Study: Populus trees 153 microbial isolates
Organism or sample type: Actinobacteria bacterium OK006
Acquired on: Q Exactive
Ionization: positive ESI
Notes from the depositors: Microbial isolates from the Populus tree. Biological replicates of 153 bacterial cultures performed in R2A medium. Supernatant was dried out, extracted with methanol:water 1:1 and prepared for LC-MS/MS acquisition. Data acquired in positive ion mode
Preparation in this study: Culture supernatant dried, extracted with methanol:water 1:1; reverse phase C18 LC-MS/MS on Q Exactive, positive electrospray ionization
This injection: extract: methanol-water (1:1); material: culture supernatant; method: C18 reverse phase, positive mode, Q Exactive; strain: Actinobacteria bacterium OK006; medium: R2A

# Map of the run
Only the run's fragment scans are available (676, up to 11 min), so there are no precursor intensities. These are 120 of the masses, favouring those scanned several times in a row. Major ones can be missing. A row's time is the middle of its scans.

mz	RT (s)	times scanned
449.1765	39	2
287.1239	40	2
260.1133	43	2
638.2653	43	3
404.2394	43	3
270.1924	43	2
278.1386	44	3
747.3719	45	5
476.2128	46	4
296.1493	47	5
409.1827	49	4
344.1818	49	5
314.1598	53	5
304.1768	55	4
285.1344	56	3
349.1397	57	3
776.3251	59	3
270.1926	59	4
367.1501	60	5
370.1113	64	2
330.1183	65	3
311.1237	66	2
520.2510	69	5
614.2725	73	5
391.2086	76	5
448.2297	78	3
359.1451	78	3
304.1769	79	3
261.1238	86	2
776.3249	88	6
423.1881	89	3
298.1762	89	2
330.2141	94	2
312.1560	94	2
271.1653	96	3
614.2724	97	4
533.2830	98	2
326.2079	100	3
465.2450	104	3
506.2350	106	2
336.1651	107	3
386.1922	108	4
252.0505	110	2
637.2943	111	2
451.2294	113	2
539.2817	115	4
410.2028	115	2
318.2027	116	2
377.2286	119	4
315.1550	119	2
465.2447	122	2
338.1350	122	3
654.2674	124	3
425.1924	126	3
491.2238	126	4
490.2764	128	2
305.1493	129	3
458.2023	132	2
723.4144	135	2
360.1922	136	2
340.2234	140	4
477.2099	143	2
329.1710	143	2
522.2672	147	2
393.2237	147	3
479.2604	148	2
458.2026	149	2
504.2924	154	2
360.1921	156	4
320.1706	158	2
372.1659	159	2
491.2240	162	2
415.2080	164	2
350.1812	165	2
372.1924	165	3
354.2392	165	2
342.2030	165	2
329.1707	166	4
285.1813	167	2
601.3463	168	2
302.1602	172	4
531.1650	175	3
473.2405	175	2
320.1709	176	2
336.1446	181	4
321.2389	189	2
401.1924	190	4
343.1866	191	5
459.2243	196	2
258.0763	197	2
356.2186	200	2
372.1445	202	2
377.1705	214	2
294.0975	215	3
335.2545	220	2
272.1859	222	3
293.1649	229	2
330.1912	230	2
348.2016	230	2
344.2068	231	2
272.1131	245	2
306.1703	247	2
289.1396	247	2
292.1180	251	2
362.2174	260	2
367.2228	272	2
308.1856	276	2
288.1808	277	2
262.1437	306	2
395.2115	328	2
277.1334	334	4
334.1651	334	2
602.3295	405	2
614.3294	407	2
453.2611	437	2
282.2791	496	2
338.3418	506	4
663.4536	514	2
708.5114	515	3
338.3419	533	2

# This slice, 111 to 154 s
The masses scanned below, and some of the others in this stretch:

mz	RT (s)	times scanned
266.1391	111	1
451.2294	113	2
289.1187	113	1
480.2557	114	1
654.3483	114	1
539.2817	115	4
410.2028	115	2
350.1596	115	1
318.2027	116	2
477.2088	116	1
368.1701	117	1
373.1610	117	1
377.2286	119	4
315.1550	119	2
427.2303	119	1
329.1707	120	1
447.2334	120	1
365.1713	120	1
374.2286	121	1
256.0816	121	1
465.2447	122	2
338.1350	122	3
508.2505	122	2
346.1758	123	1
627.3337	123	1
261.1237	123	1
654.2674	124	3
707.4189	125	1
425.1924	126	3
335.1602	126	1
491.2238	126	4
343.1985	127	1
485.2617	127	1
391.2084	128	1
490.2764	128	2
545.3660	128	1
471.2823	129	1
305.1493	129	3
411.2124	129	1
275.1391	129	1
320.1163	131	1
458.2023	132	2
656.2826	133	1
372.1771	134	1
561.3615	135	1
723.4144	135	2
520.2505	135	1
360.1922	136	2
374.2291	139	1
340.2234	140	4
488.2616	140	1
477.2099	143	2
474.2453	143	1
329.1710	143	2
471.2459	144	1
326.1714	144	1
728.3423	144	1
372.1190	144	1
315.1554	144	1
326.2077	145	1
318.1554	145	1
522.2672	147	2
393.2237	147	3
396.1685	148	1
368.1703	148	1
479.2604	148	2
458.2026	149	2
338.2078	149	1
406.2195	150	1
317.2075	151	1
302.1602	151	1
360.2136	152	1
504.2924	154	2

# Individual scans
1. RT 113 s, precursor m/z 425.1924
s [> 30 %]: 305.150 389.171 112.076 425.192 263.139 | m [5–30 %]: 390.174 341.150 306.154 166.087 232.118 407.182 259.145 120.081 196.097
Likely formula C20H28N2O8 ([M+H]+, ion C20H29N2O8+). Class: Carboxylic acids and derivatives.
Peak formulas, by exact mass: 112.076 = C6H10NO+ | 120.081 = C8H10N+ | 166.087 = C9H12NO2+ | 196.097 = C10H14NO3+ | 232.118 = C10H18NO5+ (loss of C10H11NO3) | 259.145 = C15H19N2O2+ (loss of C5H10O6) | 263.139 = C14H19N2O3+ (loss of C6H10O5) | 305.150 = C16H21N2O4+ (loss of C4H8O4) | 341.150 = C19H21N2O4+ | 389.171 = C20H25N2O6+ (loss of 2 H2O) | 407.182 = C20H27N2O7+ (loss of H2O) | 425.192 = C20H29N2O8+ precursor

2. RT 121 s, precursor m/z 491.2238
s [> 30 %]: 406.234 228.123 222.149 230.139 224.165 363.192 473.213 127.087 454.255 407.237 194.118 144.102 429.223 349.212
Mass differences fit H2O to 473.213. By mass alone: 144.102 C7H14NO2+, 127.087 C6H11N2O+.

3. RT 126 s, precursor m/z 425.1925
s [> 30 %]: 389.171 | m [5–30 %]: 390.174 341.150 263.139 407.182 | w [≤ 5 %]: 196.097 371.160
Likely formula C20H28N2O8 ([M+H]+, ion C20H29N2O8+). Class: Carboxylic acids and derivatives.
Ranked candidates for C20H28N2O8 [M+H]+: O=C(O)C(Cc1ccccc1)NC(=O)C1CCCN1CC(=O)C(O)C(O)C(O)CO (in silico): 7% | O=C(O)C(Cc1ccccc1)NC(=O)C1CCCN1CC1(O)OC(CO)C(O)C1O (in silico): 6% | other: 87%
Peak formulas, by exact mass: 263.139 = C14H19N2O3+ (loss of C6H10O5) | 341.150 = C19H21N2O4+ | 389.171 = C20H25N2O6+ (loss of 2 H2O) | 407.182 = C20H27N2O7+ (loss of H2O)

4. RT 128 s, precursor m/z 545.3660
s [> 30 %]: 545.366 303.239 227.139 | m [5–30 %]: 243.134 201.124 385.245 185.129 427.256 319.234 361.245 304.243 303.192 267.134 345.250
Ion formula C25H49N6O7+; adduct and structure open. Class: Fatty Acyls.
Peak formulas, by exact mass: 185.129 = C9H17N2O2+ | 201.124 = C9H17N2O3+ | 227.139 = C11H19N2O3+ | 243.134 = C11H19N2O4+ | 267.134 = C13H19N2O4+ | 303.192 = C14H27N2O5+ | 303.239 = C14H31N4O3+ | 319.234 = C14H31N4O4+ | 345.250 = C16H33N4O4+ | 361.245 = C16H33N4O5+ (loss of C9H16N2O2) | 385.245 = C18H33N4O5+ (loss of C7H16N2O2) | 427.256 = C20H35N4O6+ (loss of C5H14N2O) | 545.366 = C25H49N6O7+ precursor

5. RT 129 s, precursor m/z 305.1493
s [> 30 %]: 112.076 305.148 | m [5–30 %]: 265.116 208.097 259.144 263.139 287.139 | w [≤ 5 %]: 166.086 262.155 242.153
Formula candidates: C16H21N2O4+, score 0.86. If right, neutral C16H20N2O4, [M+H]+. Under C16H21N2O4+: fragments: 287.139 C16H19N2O3+, 263.139 C14H19N2O3+, 259.144 C15H19N2O2+, 208.097 C11H14NO3+, 112.076 C6H10NO+. Mass differences fit CH2O2 to 259.144.

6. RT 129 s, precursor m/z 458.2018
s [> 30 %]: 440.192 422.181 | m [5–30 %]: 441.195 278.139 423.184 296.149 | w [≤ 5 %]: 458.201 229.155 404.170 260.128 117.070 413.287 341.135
Mass differences fit H2O to 440.192, 2 H2O to 422.181, C6H12O6 to 278.139.

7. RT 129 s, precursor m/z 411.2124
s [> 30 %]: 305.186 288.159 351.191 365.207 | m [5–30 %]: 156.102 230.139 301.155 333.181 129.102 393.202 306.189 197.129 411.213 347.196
Likely formula C20H30N2O7 ([M+H]+, ion C20H31N2O7+).
Peak formulas, by exact mass: 129.102 = C6H13N2O+ | 156.102 = C8H14NO2+ | 197.129 = C10H17N2O2+ | 230.139 = C11H20NO4+ (loss of C9H11NO3) | 288.159 = C17H22NO3+ (loss of C3H9NO4) | 301.155 = C17H21N2O3+ | 305.186 = C17H25N2O3+ (loss of C3H6O4) | 333.181 = C18H25N2O4+ (loss of C2H6O3) | 347.196 = C19H27N2O4+ (loss of CH2O2 + H2O) | 351.191 = C18H27N2O5+ (loss of C2H4O2) | 365.207 = C19H29N2O5+ (loss of CH2O2) | 393.202 = C20H29N2O6+ (loss of H2O) | 411.213 = C20H31N2O7+ precursor

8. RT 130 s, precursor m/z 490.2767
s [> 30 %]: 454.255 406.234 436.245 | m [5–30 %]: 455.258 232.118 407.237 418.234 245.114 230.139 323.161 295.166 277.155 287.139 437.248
Ion formula probably C22H40N3O9+. A better scan would help confirm this.
Peak formulas, by exact mass: 230.139 = C11H20NO4+ | 232.118 = C10H18NO5+ | 245.114 = C10H17N2O5+ | 295.166 = C15H23N2O4+ (loss of C7H17NO5) | 406.234 = C21H32N3O5+ | 418.234 = C22H32N3O5+ | 436.245 = C22H34N3O6+ (loss of 3 H2O) | 454.255 = C22H36N3O7+ (loss of 2 H2O)

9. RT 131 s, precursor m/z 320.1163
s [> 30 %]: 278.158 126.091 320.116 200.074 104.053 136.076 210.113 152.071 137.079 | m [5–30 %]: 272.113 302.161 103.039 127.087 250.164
Mass differences fit CH4S to 272.113. By mass alone: 152.071 C8H10NO2+, 136.076 C8H10NO+, 127.087 C6H11N2O+, 126.091 C7H12NO+, 103.039 C4H7O3+. Possible markers: 136.076 (tyrosine immonium).

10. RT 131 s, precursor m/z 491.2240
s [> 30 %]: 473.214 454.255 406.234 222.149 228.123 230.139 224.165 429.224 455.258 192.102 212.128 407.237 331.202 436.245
Mass differences fit H2O to 473.214.

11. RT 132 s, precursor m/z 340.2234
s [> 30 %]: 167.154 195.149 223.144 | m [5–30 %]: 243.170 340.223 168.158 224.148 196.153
Ion formula probably C17H30N3O4+.
Peak formulas, by exact mass: 167.154 = C10H19N2+ (loss of C7H11NO4) | 195.149 = C11H19N2O+ (loss of C6H11NO3) | 223.144 = C12H19N2O2+ (loss of C5H11NO2) | 243.170 = C12H23N2O3+ (loss of C5H7NO) | 340.223 = C17H30N3O4+ precursor

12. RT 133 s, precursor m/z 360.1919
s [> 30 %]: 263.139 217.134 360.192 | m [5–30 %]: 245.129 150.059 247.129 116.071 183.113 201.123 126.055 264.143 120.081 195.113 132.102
Tentatively Pro-Pro-Phe, O=C(O)C(Cc1ccccc1)NC(=O)C1CCCN1C(=O)C1CCCN1 or a related isomer (C19H25N3O4, [M+H]+). Class: Polypeptides.
Peak formulas, by exact mass: 116.071 = C5H10NO2+ | 120.081 = C8H10N+ | 126.055 = C6H8NO2+ | 132.102 = C6H14NO2+ | 183.113 = C9H15N2O2+ (loss of C10H11NO2) | 195.113 = C10H15N2O2+ (loss of C9H11NO2) | 201.123 = C9H17N2O3+ (loss of C10H9NO) | 217.134 = C13H17N2O+ (loss of C6H9NO3) | 245.129 = C14H17N2O2+ (loss of C5H9NO2) | 263.139 = C14H19N2O3+ (loss of C5H7NO) | 360.192 = C19H26N3O4+ precursor

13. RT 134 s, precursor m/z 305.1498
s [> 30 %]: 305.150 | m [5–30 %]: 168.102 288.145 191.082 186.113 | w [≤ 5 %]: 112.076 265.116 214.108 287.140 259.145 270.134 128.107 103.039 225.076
Ion formula probably C16H21N2O4+. May be an in-source fragment.
Peak formulas, by exact mass: 103.039 = C4H7O3+ | 112.076 = C6H10NO+ (loss of C10H11NO3) | 128.107 = C7H14NO+ (loss of C9H7NO3) | 168.102 = C9H14NO2+ (loss of C7H7NO2) | 186.113 = C9H16NO3+ (loss of C7H5NO) | 191.082 = C10H11N2O2+ (loss of C6H10O2) | 214.108 = C10H16NO4+ (loss of C6H5N) | 259.145 = C15H19N2O2+ (loss of CH2O2) | 287.140 = C16H19N2O3+ (loss of H2O) | 305.150 = C16H21N2O4+ precursor

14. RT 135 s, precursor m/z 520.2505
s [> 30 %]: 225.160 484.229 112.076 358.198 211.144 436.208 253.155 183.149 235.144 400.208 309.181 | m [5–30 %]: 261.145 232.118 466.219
Likely formula C22H37N3O11 ([M+H]+, ion C22H38N3O11+).
Peak formulas, by exact mass: 112.076 = C6H10NO+ | 183.149 = C10H19N2O+ | 211.144 = C11H19N2O2+ | 225.160 = C12H21N2O2+ | 232.118 = C10H18NO5+ | 235.144 = C13H19N2O2+ | 253.155 = C13H21N2O3+ | 261.145 = C11H21N2O5+ | 309.181 = C16H25N2O4+ | 358.198 = C16H28N3O6+ (loss of C6H10O5) | 400.208 = C18H30N3O7+ (loss of C4H8O4) | 436.208 = C21H30N3O7+ | 466.219 = C22H32N3O8+ (loss of 3 H2O) | 484.229 = C22H34N3O9+ (loss of 2 H2O)

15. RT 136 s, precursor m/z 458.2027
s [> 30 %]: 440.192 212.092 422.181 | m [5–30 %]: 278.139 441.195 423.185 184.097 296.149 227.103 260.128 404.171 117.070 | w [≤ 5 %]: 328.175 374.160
Mass differences fit H2O to 440.192, 2 H2O to 422.181, C6H12O6 to 278.139. By mass alone: 117.070 C9H9+.

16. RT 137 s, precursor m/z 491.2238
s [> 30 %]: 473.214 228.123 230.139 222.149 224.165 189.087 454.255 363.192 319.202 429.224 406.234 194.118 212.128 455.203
Formula C21H34N2O11 ([M+H]+), rings plus double bonds: 6. No structure assigned.
Peak formulas, by exact mass: 189.087 = C7H13N2O4+ | 194.118 = C11H16NO2+ | 212.128 = C11H18NO3+ | 222.149 = C13H20NO2+ | 224.165 = C13H22NO2+ | 228.123 = C11H18NO4+ | 230.139 = C11H20NO4+ | 319.202 = C18H27N2O3+ (loss of C3H8O8) | 363.192 = C19H27N2O5+ | 429.224 = C20H33N2O8+ (loss of CH2O3) | 455.203 = C21H31N2O9+ (loss of 2 H2O) | 473.214 = C21H33N2O10+ (loss of H2O)

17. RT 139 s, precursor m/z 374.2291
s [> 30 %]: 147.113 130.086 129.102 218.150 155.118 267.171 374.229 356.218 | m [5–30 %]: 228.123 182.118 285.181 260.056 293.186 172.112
Likely formula C17H31N3O6 ([M+H]+, ion C17H32N3O6+).
Peak formulas, by exact mass: 129.102 = C6H13N2O+ | 130.086 = C6H12NO2+ | 147.113 = C6H15N2O2+ | 155.118 = C8H15N2O+ | 172.112 = C12H14N+ | 182.118 = C10H16NO2+ (loss of C7H16N2O4) | 218.150 = C9H20N3O3+ (loss of C8H12O3) | 228.123 = C11H18NO4+ (loss of C6H14N2O2) | 267.171 = C14H23N2O3+ (loss of C3H9NO3) | 285.181 = C14H25N2O4+ (loss of C3H7NO2) | 293.186 = C16H25N2O3+ | 356.218 = C17H30N3O5+ (loss of H2O) | 374.229 = C17H32N3O6+ precursor

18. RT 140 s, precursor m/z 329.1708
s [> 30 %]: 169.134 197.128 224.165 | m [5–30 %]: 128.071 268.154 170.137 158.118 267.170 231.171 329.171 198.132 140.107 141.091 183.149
Ion formula C15H25N2O6+; adduct and structure open.
Peak formulas, by exact mass: 128.071 = C6H10NO2+ | 140.107 = C8H14NO+ (loss of C7H11NO5) | 141.091 = C8H13O2+ (loss of C7H12N2O4) | 158.118 = C8H16NO2+ (loss of C7H9NO4) | 169.134 = C9H17N2O+ (loss of C6H8O5) | 183.149 = C10H19N2O+ (loss of C5H6O5) | 197.128 = C10H17N2O2+ (loss of C5H8O4) | 224.165 = C13H22NO2+ (loss of C2H3NO4) | 231.171 = C11H23N2O3+ (loss of C4H2O3) | 267.170 = C14H23N2O3+ (loss of CH2O3) | 268.154 = C14H22NO4+ (loss of CH3NO2) | 329.171 = C15H25N2O6+ precursor

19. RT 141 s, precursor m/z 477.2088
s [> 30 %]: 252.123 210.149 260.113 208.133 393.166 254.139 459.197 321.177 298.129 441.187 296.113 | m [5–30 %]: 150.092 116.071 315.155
Formula candidates: C20H33N2O11+, score 0.62. If right, neutral C20H32N2O11, [M+H]+. Under C20H33N2O11+: fragment formulas: 459.197 C20H31N2O10+, 441.187 C20H29N2O9+, 393.166 C19H25N2O7+, 315.155 C14H23N2O6+, 298.129 C14H20NO6+, 296.113 C14H18NO6+, 260.113 C11H18NO6+, 254.139 C13H20NO4+, 252.123 C13H18NO4+, 210.149 C12H20NO2+, 208.133 C12H18NO2+, 150.092 C9H12NO+, 116.071 C5H10NO2+. Mass differences fit H2O to 459.197, 2 H2O to 441.187, C6H10O5 to 315.155.

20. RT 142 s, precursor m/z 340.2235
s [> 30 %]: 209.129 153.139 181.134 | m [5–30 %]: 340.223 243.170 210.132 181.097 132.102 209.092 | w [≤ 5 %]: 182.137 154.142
Likely formula C17H29N3O4 ([M+H]+, ion C17H30N3O4+).
Peak formulas, by exact mass: 132.102 = C6H14NO2+ | 153.139 = C9H17N2+ (loss of C8H13NO4) | 181.097 = C9H13N2O2+ (loss of C8H17NO2) | 181.134 = C10H17N2O+ (loss of C7H13NO3) | 209.092 = C10H13N2O3+ (loss of C7H17NO) | 209.129 = C11H17N2O2+ (loss of C6H13NO2) | 243.170 = C12H23N2O3+ (loss of C5H7NO) | 340.223 = C17H30N3O4+ precursor

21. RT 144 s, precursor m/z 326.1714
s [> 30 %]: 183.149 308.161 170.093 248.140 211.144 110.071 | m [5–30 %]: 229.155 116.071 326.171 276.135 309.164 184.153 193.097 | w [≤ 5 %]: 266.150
Likely formula C15H23N3O5 ([M+H]+, ion C15H24N3O5+). Class: Carboxylic acids and derivatives.
Peak formulas, by exact mass: 110.071 = C5H8N3+ | 116.071 = C5H10NO2+ | 170.093 = C7H12N3O2+ (loss of C8H12O3) | 183.149 = C10H19N2O+ (loss of C5H5NO4) | 193.097 = C10H13N2O2+ (loss of C5H11NO3) | 211.144 = C11H19N2O2+ (loss of C4H5NO3) | 229.155 = C11H21N2O3+ (loss of C4H3NO2) | 248.140 = C13H18N3O2+ (loss of C2H6O3) | 266.150 = C13H20N3O3+ (loss of C2H4O2) | 276.135 = C14H18N3O3+ | 308.161 = C15H22N3O4+ (loss of H2O) | 326.171 = C15H24N3O5+ precursor

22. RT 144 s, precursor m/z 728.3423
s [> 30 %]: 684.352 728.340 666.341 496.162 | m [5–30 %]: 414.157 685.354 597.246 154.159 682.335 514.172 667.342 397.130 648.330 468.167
Mass differences fit CO2 to 684.352. By mass alone: 154.159 C10H20N+.

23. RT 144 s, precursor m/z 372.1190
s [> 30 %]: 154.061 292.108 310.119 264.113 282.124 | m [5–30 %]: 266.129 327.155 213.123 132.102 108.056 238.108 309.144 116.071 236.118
Likely formula C18H17N3O6 ([M+H]+, ion C18H18N3O6+).
Peak formulas, by exact mass: 108.056 = C5H6N3+ | 116.071 = C5H10NO2+ | 154.061 = C6H8N3O2+ | 236.118 = C15H14N3+ (loss of C3H4O6) | 264.113 = C16H14N3O+ (loss of C2H4O5) | 266.129 = C16H16N3O+ (loss of C2H2O5) | 282.124 = C16H16N3O2+ (loss of C2H2O4) | 292.108 = C17H14N3O2+ (loss of CH4O4) | 310.119 = C17H16N3O3+ (loss of CH2O3)

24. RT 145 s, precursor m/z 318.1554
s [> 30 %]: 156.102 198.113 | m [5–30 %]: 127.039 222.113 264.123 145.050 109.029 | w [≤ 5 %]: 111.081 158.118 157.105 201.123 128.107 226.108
Likely formula C14H23NO7 ([M+H]+, ion C14H24NO7+).
Peak formulas, by exact mass: 109.029 = C6H5O2+ | 111.081 = C7H11O+ | 127.039 = C6H7O3+ (loss of C8H17NO4) | 145.050 = C6H9O4+ (loss of C8H15NO3) | 156.102 = C8H14NO2+ (loss of C6H10O5) | 158.118 = C8H16NO2+ (loss of C6H8O5) | 198.113 = C10H16NO3+ (loss of C4H8O4) | 222.113 = C12H16NO3+ | 264.123 = C14H18NO4+ (loss of 3 H2O)

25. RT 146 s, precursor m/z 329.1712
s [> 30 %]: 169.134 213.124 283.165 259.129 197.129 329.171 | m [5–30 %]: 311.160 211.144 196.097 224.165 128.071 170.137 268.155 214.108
Likely formula C15H24N2O6 ([M+H]+, ion C15H25N2O6+). Class: Carboxylic acids and derivatives.
Peak formulas, by exact mass: 128.071 = C6H10NO2+ | 169.134 = C9H17N2O+ (loss of C6H8O5) | 196.097 = C10H14NO3+ (loss of C5H11NO3) | 197.129 = C10H17N2O2+ (loss of C5H8O4) | 211.144 = C11H19N2O2+ (loss of C4H6O4) | 213.124 = C10H17N2O3+ (loss of C5H8O3) | 214.108 = C10H16NO4+ (loss of C5H9NO2) | 224.165 = C13H22NO2+ (loss of C2H3NO4) | 259.129 = C11H19N2O5+ (loss of C4H6O) | 268.155 = C14H22NO4+ (loss of CH3NO2) | 283.165 = C14H23N2O4+ (loss of CH2O2) | 311.160 = C15H23N2O5+ (loss of H2O) | 329.171 = C15H25N2O6+ precursor

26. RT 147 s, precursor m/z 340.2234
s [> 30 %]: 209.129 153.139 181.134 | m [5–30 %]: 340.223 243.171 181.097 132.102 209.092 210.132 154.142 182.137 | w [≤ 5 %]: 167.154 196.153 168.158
Likely formula C17H29N3O4 ([M+H]+, ion C17H30N3O4+).
Peak formulas, by exact mass: 132.102 = C6H14NO2+ | 153.139 = C9H17N2+ (loss of C8H13NO4) | 167.154 = C10H19N2+ (loss of C7H11NO4) | 181.097 = C9H13N2O2+ (loss of C8H17NO2) | 181.134 = C10H17N2O+ (loss of C7H13NO3) | 209.092 = C10H13N2O3+ (loss of C7H17NO) | 209.129 = C11H17N2O2+ (loss of C6H13NO2) | 243.171 = C12H23N2O3+ (loss of C5H7NO) | 340.223 = C17H30N3O4+ precursor

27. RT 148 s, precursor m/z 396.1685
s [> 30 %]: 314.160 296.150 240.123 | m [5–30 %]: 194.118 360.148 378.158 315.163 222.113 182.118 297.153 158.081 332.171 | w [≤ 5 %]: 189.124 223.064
Formula candidates: C16H30NO8S+, score 0.57. Under C16H30NO8S+: assigned product ions: 378.158 C16H28NO7S+, 360.148 C16H26NO6S+, 332.171 C15H26NO7+, 314.160 C15H24NO6+, 296.150 C15H22NO5+, 240.123 C12H18NO4+, 223.064 C8H15O5S+, 194.118 C11H16NO2+, 182.118 C10H16NO2+, 158.081 C7H12NO3+. Mass differences fit H2O to 378.158, 2 H2O to 360.148.

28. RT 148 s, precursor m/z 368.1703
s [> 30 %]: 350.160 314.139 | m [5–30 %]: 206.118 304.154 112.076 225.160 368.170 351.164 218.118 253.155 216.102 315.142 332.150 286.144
Ion formula C18H26NO7+; adduct and structure open.
Peak formulas, by exact mass: 112.076 = C6H10NO+ | 206.118 = C12H16NO2+ (loss of C6H10O5) | 216.102 = C13H14NO2+ (loss of C5H12O5) | 218.118 = C13H16NO2+ (loss of C5H10O5) | 286.144 = C17H20NO3+ | 304.154 = C17H22NO4+ (loss of CH2O2 + H2O) | 314.139 = C18H20NO4+ (loss of 3 H2O) | 332.150 = C18H22NO5+ (loss of 2 H2O) | 350.160 = C18H24NO6+ (loss of H2O) | 368.170 = C18H26NO7+ precursor

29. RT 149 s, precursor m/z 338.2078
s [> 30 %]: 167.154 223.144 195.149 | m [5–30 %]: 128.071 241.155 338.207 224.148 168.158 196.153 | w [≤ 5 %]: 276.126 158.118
Likely formula C17H27N3O4 ([M+H]+, ion C17H28N3O4+). Class: Carboxylic acids and derivatives.
Peak formulas, by exact mass: 128.071 = C6H10NO2+ | 167.154 = C10H19N2+ (loss of C7H9NO4) | 195.149 = C11H19N2O+ (loss of C6H9NO3) | 223.144 = C12H19N2O2+ (loss of C5H9NO2) | 241.155 = C12H21N2O3+ (loss of C5H7NO) | 338.207 = C17H28N3O4+ precursor

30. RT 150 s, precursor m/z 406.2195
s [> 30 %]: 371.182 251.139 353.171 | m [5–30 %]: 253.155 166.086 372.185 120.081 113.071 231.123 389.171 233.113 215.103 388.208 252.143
Ion formula probably C18H28N7O4+.
Peak formulas, by exact mass: 113.071 = C5H9N2O+ | 120.081 = C8H10N+ | 166.086 = C9H12NO2+ | 215.103 = C9H15N2O4+ (loss of C9H13N5) | 251.139 = C13H19N2O3+ (loss of C5H9N5O) | 253.155 = C13H21N2O3+ (loss of C5H7N5O) | 353.171 = C18H21N6O2+ (loss of 2 H2O + NH3) | 371.182 = C18H23N6O3+ (loss of H2O + NH3) | 388.208 = C18H26N7O3+ (loss of H2O)

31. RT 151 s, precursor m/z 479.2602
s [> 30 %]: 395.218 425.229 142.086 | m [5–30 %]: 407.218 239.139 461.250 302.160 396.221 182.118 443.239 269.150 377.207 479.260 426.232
Formula candidates: C21H39N2O10+, score 0.79. Under C21H39N2O10+: assigned product ions: 461.250 C21H37N2O9+, 443.239 C21H35N2O8+, 425.229 C21H33N2O7+, 407.218 C21H31N2O6+, 395.218 C20H31N2O6+, 377.207 C20H29N2O5+, 302.160 C14H24NO6+, 269.150 C13H21N2O4+, 239.139 C12H19N2O3+, 182.118 C10H16NO2+, 142.086 C7H12NO2+. Mass differences fit H2O to 461.250, 2 H2O to 443.239, 3 H2O to 425.229.

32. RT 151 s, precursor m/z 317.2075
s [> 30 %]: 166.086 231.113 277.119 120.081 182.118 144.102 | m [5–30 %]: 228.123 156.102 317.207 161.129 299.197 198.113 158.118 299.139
Likely formula C15H28N2O5 ([M+H]+, ion C15H29N2O5+). A better scan would help confirm this.
Peak formulas, by exact mass: 120.081 = C8H10N+ | 144.102 = C7H14NO2+ (loss of C8H15NO3) | 156.102 = C8H14NO2+ (loss of C7H15NO3) | 158.118 = C8H16NO2+ (loss of C7H13NO3) | 161.129 = C7H17N2O2+ (loss of C8H12O3) | 166.086 = C9H12NO2+ | 182.118 = C10H16NO2+ (loss of C5H13NO3) | 198.113 = C10H16NO3+ (loss of C5H13NO2) | 228.123 = C11H18NO4+ (loss of C4H11NO) | 299.197 = C15H27N2O4+ (loss of H2O) | 317.207 = C15H29N2O5+ precursor

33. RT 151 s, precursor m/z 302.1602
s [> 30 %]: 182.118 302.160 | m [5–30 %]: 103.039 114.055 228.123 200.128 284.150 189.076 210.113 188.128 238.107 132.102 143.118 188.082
Ion formula C14H24NO6+; adduct and structure open.
Peak formulas, by exact mass: 103.039 = C4H7O3+ (loss of C10H17NO3) | 114.055 = C5H8NO2+ (loss of C9H16O4) | 132.102 = C6H14NO2+ (loss of C8H10O4) | 182.118 = C10H16NO2+ (loss of C4H8O4) | 188.128 = C9H18NO3+ (loss of C5H6O3) | 189.076 = C8H13O5+ (loss of C6H11NO) | 200.128 = C10H18NO3+ (loss of C4H6O3) | 210.113 = C11H16NO3+ (loss of C3H8O3) | 228.123 = C11H18NO4+ (loss of C3H6O2) | 238.107 = C12H16NO4+ | 284.150 = C14H22NO5+ (loss of H2O) | 302.160 = C14H24NO6+ precursor

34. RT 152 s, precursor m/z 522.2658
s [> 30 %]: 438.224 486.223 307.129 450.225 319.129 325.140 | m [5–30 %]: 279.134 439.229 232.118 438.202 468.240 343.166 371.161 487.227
Not annotated.

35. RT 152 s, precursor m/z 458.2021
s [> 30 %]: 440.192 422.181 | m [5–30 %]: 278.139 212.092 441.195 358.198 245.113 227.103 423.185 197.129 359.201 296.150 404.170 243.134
Ion formula probably C20H29N5NaO6+. This ion alone may not settle the call.
Peak formulas, by exact mass: 197.129 = C10H17N2O2+ | 212.092 = C10H14NO4+ | 227.103 = C10H15N2O4+ | 243.134 = C11H19N2O4+ | 245.113 = C10H17N2O5+ | 358.198 = C16H28N3O6+ (loss of C4HN2Na) | 440.192 = C20H27N5NaO5+ (loss of H2O)

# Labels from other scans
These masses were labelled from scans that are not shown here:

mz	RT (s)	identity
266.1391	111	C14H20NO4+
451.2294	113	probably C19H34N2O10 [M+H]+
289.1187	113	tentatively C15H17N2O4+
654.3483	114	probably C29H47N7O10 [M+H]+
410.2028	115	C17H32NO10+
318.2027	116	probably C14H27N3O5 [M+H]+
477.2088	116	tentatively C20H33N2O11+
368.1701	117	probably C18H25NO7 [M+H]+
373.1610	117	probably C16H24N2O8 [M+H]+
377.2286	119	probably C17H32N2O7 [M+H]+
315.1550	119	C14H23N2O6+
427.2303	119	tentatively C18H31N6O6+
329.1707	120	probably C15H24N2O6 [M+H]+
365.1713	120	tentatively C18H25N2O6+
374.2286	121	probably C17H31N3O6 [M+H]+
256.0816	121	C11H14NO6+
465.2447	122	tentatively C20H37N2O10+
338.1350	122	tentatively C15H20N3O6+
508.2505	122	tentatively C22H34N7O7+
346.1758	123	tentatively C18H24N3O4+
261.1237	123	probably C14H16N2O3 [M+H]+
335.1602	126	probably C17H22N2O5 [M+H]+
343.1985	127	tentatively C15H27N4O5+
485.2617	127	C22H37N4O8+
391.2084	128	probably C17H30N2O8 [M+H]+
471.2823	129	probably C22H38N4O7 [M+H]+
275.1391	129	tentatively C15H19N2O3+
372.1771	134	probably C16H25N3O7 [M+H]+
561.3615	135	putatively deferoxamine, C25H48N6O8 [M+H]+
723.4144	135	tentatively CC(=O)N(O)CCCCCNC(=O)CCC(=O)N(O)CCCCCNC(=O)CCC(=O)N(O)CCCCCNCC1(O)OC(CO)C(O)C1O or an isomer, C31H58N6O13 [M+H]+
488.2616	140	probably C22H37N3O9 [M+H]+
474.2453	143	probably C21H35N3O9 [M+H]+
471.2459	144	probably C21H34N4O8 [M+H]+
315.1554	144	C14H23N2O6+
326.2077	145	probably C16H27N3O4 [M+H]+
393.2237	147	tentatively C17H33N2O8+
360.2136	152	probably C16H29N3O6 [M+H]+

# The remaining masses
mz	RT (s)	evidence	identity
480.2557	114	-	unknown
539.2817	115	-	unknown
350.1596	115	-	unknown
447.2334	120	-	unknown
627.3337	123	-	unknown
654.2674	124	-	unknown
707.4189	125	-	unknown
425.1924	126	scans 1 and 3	probably C20H28N2O8 [M+H]+
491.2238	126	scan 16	probably C21H34N2O11 [M+H]+
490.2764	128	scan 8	tentatively C22H40N3O9+
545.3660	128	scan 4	C25H49N6O7+
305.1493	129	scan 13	tentatively C16H21N2O4+
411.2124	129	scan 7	probably C20H30N2O7 [M+H]+
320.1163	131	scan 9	unknown
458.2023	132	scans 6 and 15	unknown
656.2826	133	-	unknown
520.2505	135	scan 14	probably C22H37N3O11 [M+H]+
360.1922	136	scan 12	tentatively Pro-Pro-Phe or an isomer, C19H25N3O4 [M+H]+
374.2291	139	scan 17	probably C17H31N3O6 [M+H]+
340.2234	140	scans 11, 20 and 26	probably C17H29N3O4 [M+H]+
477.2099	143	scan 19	unknown
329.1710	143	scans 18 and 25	probably C15H24N2O6 [M+H]+
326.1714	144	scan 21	probably C15H23N3O5 [M+H]+
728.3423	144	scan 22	unknown
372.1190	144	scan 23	probably C18H17N3O6 [M+H]+
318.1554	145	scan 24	probably C14H23NO7 [M+H]+
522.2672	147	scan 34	unknown
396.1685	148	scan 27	unknown
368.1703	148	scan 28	C18H26NO7+
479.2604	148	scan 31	unknown
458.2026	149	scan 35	tentatively C20H29N5NaO6+
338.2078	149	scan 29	probably C17H27N3O4 [M+H]+
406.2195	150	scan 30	tentatively C18H28N7O4+
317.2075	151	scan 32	probably C15H28N2O5 [M+H]+
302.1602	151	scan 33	C14H24NO6+
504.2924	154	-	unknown